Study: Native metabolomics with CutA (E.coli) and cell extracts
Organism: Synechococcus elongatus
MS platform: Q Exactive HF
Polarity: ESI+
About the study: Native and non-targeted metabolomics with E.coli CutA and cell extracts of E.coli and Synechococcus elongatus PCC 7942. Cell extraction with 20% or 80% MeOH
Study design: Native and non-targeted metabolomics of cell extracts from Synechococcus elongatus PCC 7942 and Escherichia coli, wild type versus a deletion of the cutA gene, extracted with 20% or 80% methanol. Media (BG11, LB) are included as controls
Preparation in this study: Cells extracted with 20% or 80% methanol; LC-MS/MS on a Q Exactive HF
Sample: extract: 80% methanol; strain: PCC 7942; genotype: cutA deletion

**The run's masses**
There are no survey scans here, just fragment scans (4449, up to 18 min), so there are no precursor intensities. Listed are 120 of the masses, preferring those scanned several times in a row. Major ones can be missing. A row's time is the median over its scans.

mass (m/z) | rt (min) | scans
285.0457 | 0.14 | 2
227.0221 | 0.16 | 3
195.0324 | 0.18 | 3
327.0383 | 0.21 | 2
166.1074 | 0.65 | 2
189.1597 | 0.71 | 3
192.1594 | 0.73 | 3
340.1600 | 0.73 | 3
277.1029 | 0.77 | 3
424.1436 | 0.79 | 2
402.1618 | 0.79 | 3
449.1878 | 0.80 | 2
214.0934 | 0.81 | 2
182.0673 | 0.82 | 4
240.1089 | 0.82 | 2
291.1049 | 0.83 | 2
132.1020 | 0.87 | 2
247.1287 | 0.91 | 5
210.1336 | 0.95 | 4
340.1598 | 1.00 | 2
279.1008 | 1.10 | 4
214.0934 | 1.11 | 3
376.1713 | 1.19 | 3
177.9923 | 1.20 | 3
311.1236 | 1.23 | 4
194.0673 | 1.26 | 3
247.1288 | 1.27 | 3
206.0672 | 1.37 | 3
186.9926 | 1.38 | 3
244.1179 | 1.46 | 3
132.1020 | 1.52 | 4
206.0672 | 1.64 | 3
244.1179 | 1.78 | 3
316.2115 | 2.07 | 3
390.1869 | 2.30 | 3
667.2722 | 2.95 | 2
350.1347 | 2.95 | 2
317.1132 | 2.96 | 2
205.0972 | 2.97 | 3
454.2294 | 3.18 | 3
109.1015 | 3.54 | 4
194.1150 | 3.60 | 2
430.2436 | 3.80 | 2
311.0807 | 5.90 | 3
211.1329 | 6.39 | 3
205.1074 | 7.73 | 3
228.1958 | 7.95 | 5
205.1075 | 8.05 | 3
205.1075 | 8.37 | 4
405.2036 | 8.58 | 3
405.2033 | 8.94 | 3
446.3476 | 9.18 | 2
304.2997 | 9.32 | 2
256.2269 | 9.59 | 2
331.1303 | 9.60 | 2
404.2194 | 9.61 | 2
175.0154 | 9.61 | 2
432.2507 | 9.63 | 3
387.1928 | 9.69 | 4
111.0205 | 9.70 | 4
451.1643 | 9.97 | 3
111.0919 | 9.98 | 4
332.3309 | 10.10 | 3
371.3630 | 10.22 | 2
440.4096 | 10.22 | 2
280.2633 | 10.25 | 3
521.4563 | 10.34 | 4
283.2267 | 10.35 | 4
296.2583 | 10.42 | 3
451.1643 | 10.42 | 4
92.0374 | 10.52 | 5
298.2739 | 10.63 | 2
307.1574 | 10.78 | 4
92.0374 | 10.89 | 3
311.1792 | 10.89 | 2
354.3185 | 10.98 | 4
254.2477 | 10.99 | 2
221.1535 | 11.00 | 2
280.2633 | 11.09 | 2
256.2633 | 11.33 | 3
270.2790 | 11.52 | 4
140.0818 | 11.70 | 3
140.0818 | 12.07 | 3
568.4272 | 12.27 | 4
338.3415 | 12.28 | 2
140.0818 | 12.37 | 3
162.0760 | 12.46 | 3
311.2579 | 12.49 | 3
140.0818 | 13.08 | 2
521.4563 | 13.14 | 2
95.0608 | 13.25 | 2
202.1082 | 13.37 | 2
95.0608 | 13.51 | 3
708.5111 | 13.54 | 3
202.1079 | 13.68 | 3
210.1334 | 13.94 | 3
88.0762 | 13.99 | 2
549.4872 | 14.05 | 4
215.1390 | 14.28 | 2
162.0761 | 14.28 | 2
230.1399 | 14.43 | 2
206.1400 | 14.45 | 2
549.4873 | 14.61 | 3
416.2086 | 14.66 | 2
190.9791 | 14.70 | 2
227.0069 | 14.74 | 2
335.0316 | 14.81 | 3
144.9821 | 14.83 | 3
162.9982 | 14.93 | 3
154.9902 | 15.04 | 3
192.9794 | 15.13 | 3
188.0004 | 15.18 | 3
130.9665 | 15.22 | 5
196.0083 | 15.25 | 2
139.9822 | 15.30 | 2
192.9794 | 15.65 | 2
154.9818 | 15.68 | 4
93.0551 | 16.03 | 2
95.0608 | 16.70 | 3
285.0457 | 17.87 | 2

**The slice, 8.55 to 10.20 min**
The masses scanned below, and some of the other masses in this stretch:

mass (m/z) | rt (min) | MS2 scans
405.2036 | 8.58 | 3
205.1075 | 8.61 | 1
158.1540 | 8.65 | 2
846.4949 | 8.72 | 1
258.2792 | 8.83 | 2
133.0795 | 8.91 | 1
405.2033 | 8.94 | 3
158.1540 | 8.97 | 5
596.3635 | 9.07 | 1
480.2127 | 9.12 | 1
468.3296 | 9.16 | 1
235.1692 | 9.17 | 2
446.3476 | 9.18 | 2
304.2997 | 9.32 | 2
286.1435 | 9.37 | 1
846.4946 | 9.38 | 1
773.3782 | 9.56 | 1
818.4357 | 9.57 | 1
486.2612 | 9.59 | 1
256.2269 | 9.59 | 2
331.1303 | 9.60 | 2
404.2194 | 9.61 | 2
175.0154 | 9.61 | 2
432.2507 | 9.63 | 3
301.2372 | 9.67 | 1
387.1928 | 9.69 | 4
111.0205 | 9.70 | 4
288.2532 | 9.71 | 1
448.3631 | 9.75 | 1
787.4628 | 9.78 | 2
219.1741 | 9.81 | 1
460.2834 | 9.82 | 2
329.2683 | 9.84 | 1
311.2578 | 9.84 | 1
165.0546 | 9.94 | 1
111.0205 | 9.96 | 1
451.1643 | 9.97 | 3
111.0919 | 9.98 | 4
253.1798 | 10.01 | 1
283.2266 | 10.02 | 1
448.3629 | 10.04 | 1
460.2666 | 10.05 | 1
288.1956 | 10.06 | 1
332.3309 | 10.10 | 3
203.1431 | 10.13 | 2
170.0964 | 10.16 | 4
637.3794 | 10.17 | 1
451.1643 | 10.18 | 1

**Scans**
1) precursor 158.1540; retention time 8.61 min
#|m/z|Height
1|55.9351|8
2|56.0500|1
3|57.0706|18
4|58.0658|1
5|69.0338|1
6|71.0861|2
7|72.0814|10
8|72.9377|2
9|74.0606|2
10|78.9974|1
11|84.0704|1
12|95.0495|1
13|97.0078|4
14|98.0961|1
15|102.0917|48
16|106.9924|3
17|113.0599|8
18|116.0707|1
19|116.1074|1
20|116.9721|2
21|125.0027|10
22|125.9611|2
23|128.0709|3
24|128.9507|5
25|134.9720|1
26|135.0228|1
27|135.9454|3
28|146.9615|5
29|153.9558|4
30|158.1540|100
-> Ion formula C9H20NO+; adduct and structure open.
Fragment ions:
  m/z 57.0706 C4H9+
  m/z 71.0861 C5H11+
  m/z 72.0814 C4H10N+
  m/z 102.0917 C5H12NO+
  m/z 158.1540 C9H20NO+ (precursor)

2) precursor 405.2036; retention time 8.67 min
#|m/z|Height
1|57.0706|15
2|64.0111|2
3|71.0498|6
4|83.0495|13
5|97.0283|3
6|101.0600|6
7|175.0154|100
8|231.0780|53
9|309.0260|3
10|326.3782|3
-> Formula candidates: C19H34O7P+ 0.54; C24H30NaO4+ 0.19. Top candidate: [M+H]+ of C19H33O7P. Under C19H34O7P+: fragment formulas: 231.0780 C10H16O4P+, 175.0154 C6H8O4P+, 101.0600 C5H9O2+, 83.0495 C5H7O+, 71.0498 C4H7O+, 57.0706 C4H9+.

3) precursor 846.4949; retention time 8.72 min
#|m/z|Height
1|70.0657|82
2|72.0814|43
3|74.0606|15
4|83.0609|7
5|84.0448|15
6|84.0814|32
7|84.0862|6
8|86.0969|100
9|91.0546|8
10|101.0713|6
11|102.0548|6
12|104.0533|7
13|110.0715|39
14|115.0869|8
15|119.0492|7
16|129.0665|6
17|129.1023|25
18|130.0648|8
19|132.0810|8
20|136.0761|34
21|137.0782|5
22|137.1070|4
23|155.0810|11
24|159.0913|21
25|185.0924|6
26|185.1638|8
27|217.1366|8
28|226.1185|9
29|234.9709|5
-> By mass alone: 136.0761 C8H10NO+, 132.0810 C9H10N+, 129.1023 C6H13N2O+, 129.0665 C5H9N2O2+, 115.0869 C5H11N2O+, 110.0715 C5H8N3+, 102.0548 C4H8NO2+, 101.0713 C4H9N2O+, 91.0546 C7H7+, 86.0969 C5H12N+, 84.0814 C5H10N+, 84.0448 C4H6NO+, 83.0609 C4H7N2+, 74.0606 C3H8NO+, 72.0814 C4H10N+, 70.0657 C4H8N+. Possible markers: 136.0761 (tyrosine immonium), 110.0715 (histidine immonium), 86.0969 (leucine or isoleucine immonium).

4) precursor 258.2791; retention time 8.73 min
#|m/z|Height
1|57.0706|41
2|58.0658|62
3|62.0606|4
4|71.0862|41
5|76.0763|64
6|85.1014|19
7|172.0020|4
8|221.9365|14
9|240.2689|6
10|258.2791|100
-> Ion C16H36NO+, likely [M+H]+ of C16H35NO; structure open.
Fragment ions:
  m/z 57.0706 C4H9+
  m/z 58.0658 C3H8N+
  m/z 62.0606 C2H8NO+
  m/z 71.0862 C5H11+
  m/z 76.0763 C3H10NO+
  m/z 85.1014 C6H13+
  m/z 240.2689 C16H34N+
  m/z 258.2791 C16H36NO+ (precursor)

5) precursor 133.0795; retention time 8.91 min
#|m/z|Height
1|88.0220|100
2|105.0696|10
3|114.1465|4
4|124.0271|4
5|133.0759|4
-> Ion C5H13N2S+, likely [M+H]+ of C5H12N2S; structure open.
Structure candidates for C5H12N2S [M+H]+, most likely first:
  Tetramethylthiourea, CN(C)C(=S)N(C)C (41%)
  N,N'-Diethylthiourea, CCNC(=S)NCC (21%)
  3-ethyl-1,1-dimethylthiourea, CCNC(=S)N(C)C (6%)
  not listed (32%)
Fragment ions:
  m/z 88.0220 C3H6NS+

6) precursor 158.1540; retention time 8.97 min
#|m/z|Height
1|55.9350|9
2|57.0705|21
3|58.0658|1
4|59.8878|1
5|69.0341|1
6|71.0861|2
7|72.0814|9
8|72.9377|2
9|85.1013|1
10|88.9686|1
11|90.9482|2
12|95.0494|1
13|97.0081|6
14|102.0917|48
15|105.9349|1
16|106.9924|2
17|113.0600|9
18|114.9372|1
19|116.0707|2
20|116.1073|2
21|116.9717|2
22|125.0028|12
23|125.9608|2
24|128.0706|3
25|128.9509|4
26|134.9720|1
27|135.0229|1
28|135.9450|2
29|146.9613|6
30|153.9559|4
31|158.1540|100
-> Ion formula C9H20NO+; adduct and structure open.
Fragment ions:
  m/z 57.0705 C4H9+
  m/z 71.0861 C5H11+
  m/z 72.0814 C4H10N+
  m/z 102.0917 C5H12NO+
  m/z 116.1073 C6H14NO+
  m/z 158.1540 C9H20NO+ (precursor)

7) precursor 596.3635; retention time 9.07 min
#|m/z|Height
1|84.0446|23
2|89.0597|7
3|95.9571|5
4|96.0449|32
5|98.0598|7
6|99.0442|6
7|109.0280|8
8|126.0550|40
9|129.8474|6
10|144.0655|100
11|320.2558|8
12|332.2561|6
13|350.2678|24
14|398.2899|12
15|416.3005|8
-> Formula candidates: C28H54NO12+ 0.75. Under C28H54NO12+: assigned product ions: 416.3005 C22H42NO6+, 398.2899 C22H40NO5+, 109.0280 C6H5O2+, 99.0442 C5H7O2+, 89.0597 C4H9O2+.

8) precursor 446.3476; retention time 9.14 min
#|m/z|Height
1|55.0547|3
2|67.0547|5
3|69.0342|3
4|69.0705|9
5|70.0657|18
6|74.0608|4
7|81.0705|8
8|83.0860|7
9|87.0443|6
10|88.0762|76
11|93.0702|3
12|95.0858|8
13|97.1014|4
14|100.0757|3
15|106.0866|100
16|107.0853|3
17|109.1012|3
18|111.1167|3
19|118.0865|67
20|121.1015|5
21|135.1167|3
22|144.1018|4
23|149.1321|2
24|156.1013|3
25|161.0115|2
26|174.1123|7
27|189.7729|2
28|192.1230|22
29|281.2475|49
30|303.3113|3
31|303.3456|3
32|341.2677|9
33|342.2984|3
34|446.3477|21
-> Formula candidates: C24H48NO6+ 0.84. Under C24H48NO6+: assigned product ions: 281.2475 C18H33O2+, 192.1230 C8H18NO4+, 174.1123 C8H16NO3+, 121.1015 C9H13+, 97.1014 C7H13+, 95.0858 C7H11+, 87.0443 C4H7O2+, 83.0860 C6H11+, 81.0705 C6H9+, 69.0705 C5H9+, 67.0547 C5H7+.

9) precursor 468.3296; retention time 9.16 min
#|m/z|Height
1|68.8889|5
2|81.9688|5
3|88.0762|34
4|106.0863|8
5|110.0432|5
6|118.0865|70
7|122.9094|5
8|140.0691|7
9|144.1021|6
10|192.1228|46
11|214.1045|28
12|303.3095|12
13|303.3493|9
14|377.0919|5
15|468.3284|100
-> By mass alone: 144.1021 C7H14NO2+, 118.0865 C5H12NO2+, 106.0863 C4H12NO2+, 88.0762 C4H10NO+.

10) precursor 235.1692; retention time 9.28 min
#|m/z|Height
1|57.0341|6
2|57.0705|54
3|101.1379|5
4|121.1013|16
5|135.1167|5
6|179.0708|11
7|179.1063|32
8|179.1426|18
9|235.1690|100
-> Ion C15H23O2+, likely [M+H]+ of C15H22O2; structure open.
Fragment ions:
  m/z 57.0341 C3H5O+
  m/z 57.0705 C4H9+
  m/z 121.1013 C9H13+
  m/z 135.1167 C10H15+
  m/z 179.1063 C11H15O2+
  m/z 179.1426 C12H19O+
  m/z 235.1690 C15H23O2+ (precursor)

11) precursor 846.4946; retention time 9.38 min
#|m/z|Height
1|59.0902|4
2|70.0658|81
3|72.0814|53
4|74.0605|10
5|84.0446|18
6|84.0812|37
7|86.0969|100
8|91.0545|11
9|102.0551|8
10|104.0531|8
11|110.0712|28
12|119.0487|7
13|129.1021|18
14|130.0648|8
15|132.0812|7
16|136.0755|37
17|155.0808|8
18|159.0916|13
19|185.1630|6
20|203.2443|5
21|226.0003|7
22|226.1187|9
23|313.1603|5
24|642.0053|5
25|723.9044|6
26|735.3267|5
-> By mass alone: 132.0812 C9H10N+, 129.1021 C6H13N2O+, 110.0712 C5H8N3+, 102.0551 C4H8NO2+, 91.0545 C7H7+, 86.0969 C5H12N+, 84.0812 C5H10N+, 84.0446 C4H6NO+, 74.0605 C3H8NO+, 72.0814 C4H10N+, 70.0658 C4H8N+. Possible markers: 110.0712 (histidine immonium), 86.0969 (leucine or isoleucine immonium), 84.0812 (lysine or pipecolate immonium).

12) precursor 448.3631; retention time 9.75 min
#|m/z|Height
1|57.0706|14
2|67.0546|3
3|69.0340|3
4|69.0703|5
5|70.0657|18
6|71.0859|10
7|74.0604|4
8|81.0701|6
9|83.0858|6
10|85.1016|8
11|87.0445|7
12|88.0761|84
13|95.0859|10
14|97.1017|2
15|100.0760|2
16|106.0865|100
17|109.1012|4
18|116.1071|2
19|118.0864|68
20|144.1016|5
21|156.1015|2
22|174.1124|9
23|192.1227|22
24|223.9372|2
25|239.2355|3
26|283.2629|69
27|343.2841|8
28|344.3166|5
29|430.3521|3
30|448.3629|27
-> Ion C24H50NO6+, likely [M+H]+ of C24H49NO6; structure open.
Structure candidates for C24H49NO6 [M+H]+, most likely first:
  CCCCCCCCCCCCCCCC(=O)OCCN(CCO)C(CO)(CO)CO (in silico) (21%)
  not listed (79%)
Fragment ions:
  m/z 57.0706 C4H9+
  m/z 69.0703 C5H9+
  m/z 70.0657 C4H8N+
  m/z 71.0859 C5H11+
  m/z 74.0604 C3H8NO+
  m/z 81.0701 C6H9+
  m/z 83.0858 C6H11+
  m/z 85.1016 C6H13+
  m/z 87.0445 C4H7O2+
  m/z 88.0761 C4H10NO+
  m/z 95.0859 C7H11+
  m/z 106.0865 C4H12NO2+
  m/z 118.0864 C5H12NO2+
  m/z 144.1016 C7H14NO2+
  m/z 174.1124 C8H16NO3+
  m/z 192.1227 C8H18NO4+
  m/z 283.2629 C18H35O2+
  m/z 343.2841 C20H39O4+
  m/z 344.3166 C20H42NO3+
  m/z 448.3629 C24H50NO6+ (precursor)

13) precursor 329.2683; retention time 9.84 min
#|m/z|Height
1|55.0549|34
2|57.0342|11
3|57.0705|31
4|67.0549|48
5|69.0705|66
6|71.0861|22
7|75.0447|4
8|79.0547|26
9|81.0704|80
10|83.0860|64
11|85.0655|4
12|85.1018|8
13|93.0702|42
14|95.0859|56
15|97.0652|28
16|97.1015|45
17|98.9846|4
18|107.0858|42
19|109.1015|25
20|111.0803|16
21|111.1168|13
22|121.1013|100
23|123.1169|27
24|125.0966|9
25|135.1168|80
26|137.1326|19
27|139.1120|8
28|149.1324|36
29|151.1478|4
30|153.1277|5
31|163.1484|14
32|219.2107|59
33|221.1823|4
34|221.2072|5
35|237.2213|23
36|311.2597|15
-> Lipid MG 16:1 (C19H36O4, [M+H]+); chains and positions are not fixed.
Fragment ions:
  m/z 55.0549 C4H7+
  m/z 57.0342 C3H5O+
  m/z 57.0705 C4H9+
  m/z 67.0549 C5H7+
  m/z 69.0705 C5H9+
  m/z 71.0861 C5H11+
  m/z 75.0447 C3H7O2+
  m/z 79.0547 C6H7+
  m/z 81.0704 C6H9+
  m/z 83.0860 C6H11+
  m/z 85.1018 C6H13+
  m/z 93.0702 C7H9+
  m/z 95.0859 C7H11+
  m/z 97.0652 C6H9O+
  m/z 97.1015 C7H13+
  m/z 107.0858 C8H11+
  m/z 109.1015 C8H13+
  m/z 111.0803 C7H11O+
  m/z 111.1168 C8H15+
  m/z 121.1013 C9H13+
  m/z 123.1169 C9H15+
  m/z 125.0966 C8H13O+
  m/z 135.1168 C10H15+
  m/z 137.1326 C10H17+
  m/z 139.1120 C9H15O+
  m/z 149.1324 C11H17+
  m/z 151.1478 C11H19+
  m/z 153.1277 C10H17O+
  m/z 163.1484 C12H19+
  m/z 219.2107 C16H27+
  m/z 237.2213 C16H29O+
  m/z 311.2597 C19H35O3+

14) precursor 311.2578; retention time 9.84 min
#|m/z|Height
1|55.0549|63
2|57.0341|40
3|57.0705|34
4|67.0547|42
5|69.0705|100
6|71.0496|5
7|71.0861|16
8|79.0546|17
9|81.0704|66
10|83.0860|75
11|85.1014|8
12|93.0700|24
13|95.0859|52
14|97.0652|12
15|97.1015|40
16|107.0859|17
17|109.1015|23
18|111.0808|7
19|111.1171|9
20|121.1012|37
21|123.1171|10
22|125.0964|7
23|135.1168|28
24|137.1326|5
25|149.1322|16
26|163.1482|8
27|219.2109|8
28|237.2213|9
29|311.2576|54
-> Appears at about the same time as scan 13, and together they fit one molecule, C19H36O4, as [M+H]+ there and [M+H-H2O]+ here. So this ion is probably C19H35O3+.
Fragment ions:
  m/z 55.0549 C4H7+
  m/z 57.0341 C3H5O+
  m/z 57.0705 C4H9+
  m/z 67.0547 C5H7+
  m/z 69.0705 C5H9+
  m/z 71.0496 C4H7O+
  m/z 71.0861 C5H11+
  m/z 79.0546 C6H7+
  m/z 81.0704 C6H9+
  m/z 83.0860 C6H11+
  m/z 85.1014 C6H13+
  m/z 93.0700 C7H9+
  m/z 95.0859 C7H11+
  m/z 97.0652 C6H9O+
  m/z 97.1015 C7H13+
  m/z 107.0859 C8H11+
  m/z 109.1015 C8H13+
  m/z 111.0808 C7H11O+
  m/z 111.1171 C8H15+
  m/z 121.1012 C9H13+
  m/z 123.1171 C9H15+
  m/z 125.0964 C8H13O+
  m/z 135.1168 C10H15+
  m/z 137.1326 C10H17+
  m/z 149.1322 C11H17+
  m/z 163.1482 C12H19+
  m/z 219.2109 C16H27+
  m/z 237.2213 C16H29O+
  m/z 311.2576 C19H35O3+ (precursor)

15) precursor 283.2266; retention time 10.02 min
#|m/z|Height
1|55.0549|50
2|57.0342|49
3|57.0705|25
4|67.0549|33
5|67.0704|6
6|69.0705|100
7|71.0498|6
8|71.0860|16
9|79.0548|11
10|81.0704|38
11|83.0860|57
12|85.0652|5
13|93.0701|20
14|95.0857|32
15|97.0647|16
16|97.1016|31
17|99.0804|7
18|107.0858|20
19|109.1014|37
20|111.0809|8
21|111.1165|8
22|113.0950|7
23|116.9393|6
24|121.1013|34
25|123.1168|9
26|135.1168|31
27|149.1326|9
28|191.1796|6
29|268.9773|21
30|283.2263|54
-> Ion C17H31O3+, likely [M+H-H2O]+ of C17H32O4; structure open.
Fragment ions:
  m/z 55.0549 C4H7+
  m/z 57.0342 C3H5O+
  m/z 57.0705 C4H9+
  m/z 67.0549 C5H7+
  m/z 69.0705 C5H9+
  m/z 71.0498 C4H7O+
  m/z 71.0860 C5H11+
  m/z 79.0548 C6H7+
  m/z 81.0704 C6H9+
  m/z 83.0860 C6H11+
  m/z 85.0652 C5H9O+
  m/z 93.0701 C7H9+
  m/z 95.0857 C7H11+
  m/z 97.0647 C6H9O+
  m/z 97.1016 C7H13+
  m/z 99.0804 C6H11O+
  m/z 107.0858 C8H11+
  m/z 109.1014 C8H13+
  m/z 111.0809 C7H11O+
  m/z 111.1165 C8H15+
  m/z 121.1013 C9H13+
  m/z 123.1168 C9H15+
  m/z 135.1168 C10H15+
  m/z 149.1326 C11H17+
  m/z 191.1796 C14H23+
  m/z 283.2263 C17H31O3+ (precursor)

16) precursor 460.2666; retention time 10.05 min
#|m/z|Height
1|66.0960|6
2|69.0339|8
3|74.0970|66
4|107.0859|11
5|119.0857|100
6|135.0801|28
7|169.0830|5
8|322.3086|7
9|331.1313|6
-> By mass alone: 119.0857 C9H11+, 107.0859 C8H11+, 74.0970 C4H12N+, 69.0339 C4H5O+.

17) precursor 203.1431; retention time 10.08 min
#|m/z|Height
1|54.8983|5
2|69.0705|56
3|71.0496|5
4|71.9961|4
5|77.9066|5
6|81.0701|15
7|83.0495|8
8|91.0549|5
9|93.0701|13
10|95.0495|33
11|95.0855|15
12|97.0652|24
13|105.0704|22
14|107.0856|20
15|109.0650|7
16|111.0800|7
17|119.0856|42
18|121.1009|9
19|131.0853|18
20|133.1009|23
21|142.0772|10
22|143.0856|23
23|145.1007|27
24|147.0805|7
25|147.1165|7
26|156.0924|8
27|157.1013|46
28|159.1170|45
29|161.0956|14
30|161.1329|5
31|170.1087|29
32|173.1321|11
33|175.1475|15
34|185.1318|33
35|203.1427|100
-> Ion formula C14H19O+; adduct and structure open.
Fragment ions:
  m/z 69.0705 C5H9+
  m/z 71.0496 C4H7O+
  m/z 81.0701 C6H9+
  m/z 83.0495 C5H7O+
  m/z 91.0549 C7H7+
  m/z 93.0701 C7H9+
  m/z 95.0495 C6H7O+
  m/z 95.0855 C7H11+
  m/z 97.0652 C6H9O+
  m/z 105.0704 C8H9+
  m/z 107.0856 C8H11+
  m/z 109.0650 C7H9O+
  m/z 111.0800 C7H11O+
  m/z 119.0856 C9H11+
  m/z 121.1009 C9H13+
  m/z 131.0853 C10H11+
  m/z 133.1009 C10H13+
  m/z 142.0772 C11H10+•
  m/z 143.0856 C11H11+
  m/z 145.1007 C11H13+
  m/z 147.0805 C10H11O+
  m/z 147.1165 C11H15+
  m/z 157.1013 C12H13+
  m/z 159.1170 C12H15+
  m/z 161.0956 C11H13O+
  m/z 161.1329 C12H17+
  m/z 170.1087 C13H14+•
  m/z 173.1321 C13H17+
  m/z 203.1427 C14H19O+ (precursor)

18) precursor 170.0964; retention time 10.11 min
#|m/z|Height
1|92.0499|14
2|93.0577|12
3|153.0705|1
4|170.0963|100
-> Ion formula C12H12N+; adduct and structure open.
Fragment ions:
  m/z 92.0499 C6H6N+
  m/z 93.0577 C6H7N+•
  m/z 153.0705 C12H9+
  m/z 170.0963 C12H12N+ (precursor)

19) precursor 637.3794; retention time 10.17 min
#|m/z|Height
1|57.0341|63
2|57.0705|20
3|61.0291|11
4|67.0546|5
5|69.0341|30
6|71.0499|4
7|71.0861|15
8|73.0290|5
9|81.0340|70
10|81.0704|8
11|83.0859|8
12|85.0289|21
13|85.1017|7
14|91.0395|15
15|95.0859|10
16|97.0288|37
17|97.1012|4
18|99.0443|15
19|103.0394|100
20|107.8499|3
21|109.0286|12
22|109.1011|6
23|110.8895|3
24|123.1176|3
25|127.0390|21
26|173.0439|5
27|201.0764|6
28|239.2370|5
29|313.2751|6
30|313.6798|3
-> Best ion formula, uncertain: C31H57O13+.
Fragment ions:
  m/z 57.0341 C3H5O+
  m/z 57.0705 C4H9+
  m/z 61.0291 C2H5O2+
  m/z 67.0546 C5H7+
  m/z 69.0341 C4H5O+
  m/z 71.0861 C5H11+
  m/z 73.0290 C3H5O2+
  m/z 81.0340 C5H5O+
  m/z 81.0704 C6H9+
  m/z 83.0859 C6H11+
  m/z 85.0289 C4H5O2+
  m/z 85.1017 C6H13+
  m/z 91.0395 C3H7O3+
  m/z 95.0859 C7H11+
  m/z 97.0288 C5H5O2+
  m/z 99.0443 C5H7O2+
  m/z 103.0394 C4H7O3+
  m/z 109.0286 C6H5O2+
  m/z 109.1011 C8H13+
  m/z 127.0390 C6H7O3+
  m/z 173.0439 C7H9O5+
  m/z 201.0764 C9H13O5+
  m/z 239.2370 C16H31O+
  m/z 313.2751 C19H37O3+

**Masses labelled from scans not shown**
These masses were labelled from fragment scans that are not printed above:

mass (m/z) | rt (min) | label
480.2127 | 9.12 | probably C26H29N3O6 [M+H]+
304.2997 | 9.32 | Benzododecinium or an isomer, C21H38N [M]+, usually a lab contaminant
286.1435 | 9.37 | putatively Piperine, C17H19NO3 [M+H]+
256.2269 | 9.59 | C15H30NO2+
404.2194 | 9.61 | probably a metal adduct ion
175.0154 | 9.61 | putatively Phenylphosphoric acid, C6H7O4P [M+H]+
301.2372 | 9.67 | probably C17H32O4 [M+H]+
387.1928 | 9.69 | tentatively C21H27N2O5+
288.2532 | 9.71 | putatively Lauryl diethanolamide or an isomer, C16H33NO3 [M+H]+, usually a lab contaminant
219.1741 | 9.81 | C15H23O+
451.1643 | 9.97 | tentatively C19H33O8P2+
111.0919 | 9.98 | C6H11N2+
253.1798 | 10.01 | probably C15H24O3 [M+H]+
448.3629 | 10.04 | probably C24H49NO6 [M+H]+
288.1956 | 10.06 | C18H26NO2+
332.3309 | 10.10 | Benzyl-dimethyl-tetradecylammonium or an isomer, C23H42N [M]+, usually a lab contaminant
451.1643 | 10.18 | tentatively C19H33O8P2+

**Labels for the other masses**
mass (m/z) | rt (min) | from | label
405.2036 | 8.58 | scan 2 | not assigned
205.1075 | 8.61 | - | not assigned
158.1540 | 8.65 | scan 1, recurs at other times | C9H20NO+ (perhaps background, or a peak's tail)
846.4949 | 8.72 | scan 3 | not assigned
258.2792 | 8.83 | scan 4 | probably C16H35NO [M+H]+
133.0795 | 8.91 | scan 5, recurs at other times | probably C5H12N2S [M+H]+ (perhaps background, or a peak's tail)
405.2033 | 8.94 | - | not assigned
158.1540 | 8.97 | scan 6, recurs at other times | C9H20NO+ (perhaps background, or a peak's tail)
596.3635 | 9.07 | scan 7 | not assigned
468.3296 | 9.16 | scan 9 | not assigned
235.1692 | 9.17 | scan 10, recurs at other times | probably C15H22O2 [M+H]+ (perhaps background, or a peak's tail)
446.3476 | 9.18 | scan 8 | not assigned
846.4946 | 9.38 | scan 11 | not assigned
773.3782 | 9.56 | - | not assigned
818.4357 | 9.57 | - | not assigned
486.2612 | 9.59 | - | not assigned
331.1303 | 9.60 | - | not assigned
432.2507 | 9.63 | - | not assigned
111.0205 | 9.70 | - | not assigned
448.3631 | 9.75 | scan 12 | probably C24H49NO6 [M+H]+
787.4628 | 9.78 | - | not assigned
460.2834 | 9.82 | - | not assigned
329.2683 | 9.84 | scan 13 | MG 16:1, C19H36O4 [M+H]+
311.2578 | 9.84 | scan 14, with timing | probably [M+H-H2O]+ of the molecule that gives 329.2683 (MG 16:1)
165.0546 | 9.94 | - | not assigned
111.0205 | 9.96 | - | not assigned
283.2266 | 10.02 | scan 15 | probably C17H32O4 [M+H-H2O]+
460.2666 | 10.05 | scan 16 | not assigned
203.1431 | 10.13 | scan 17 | C14H19O+
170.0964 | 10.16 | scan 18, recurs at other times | C12H12N+ (perhaps background, or a peak's tail)
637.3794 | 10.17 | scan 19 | tentatively C31H57O13+

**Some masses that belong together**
- At 9.84 min, 2 masses probably come from one molecule, MG 16:1 (C19H36O4): 329.2683 [M+H]+ and 311.2578 [M+H-H2O]+.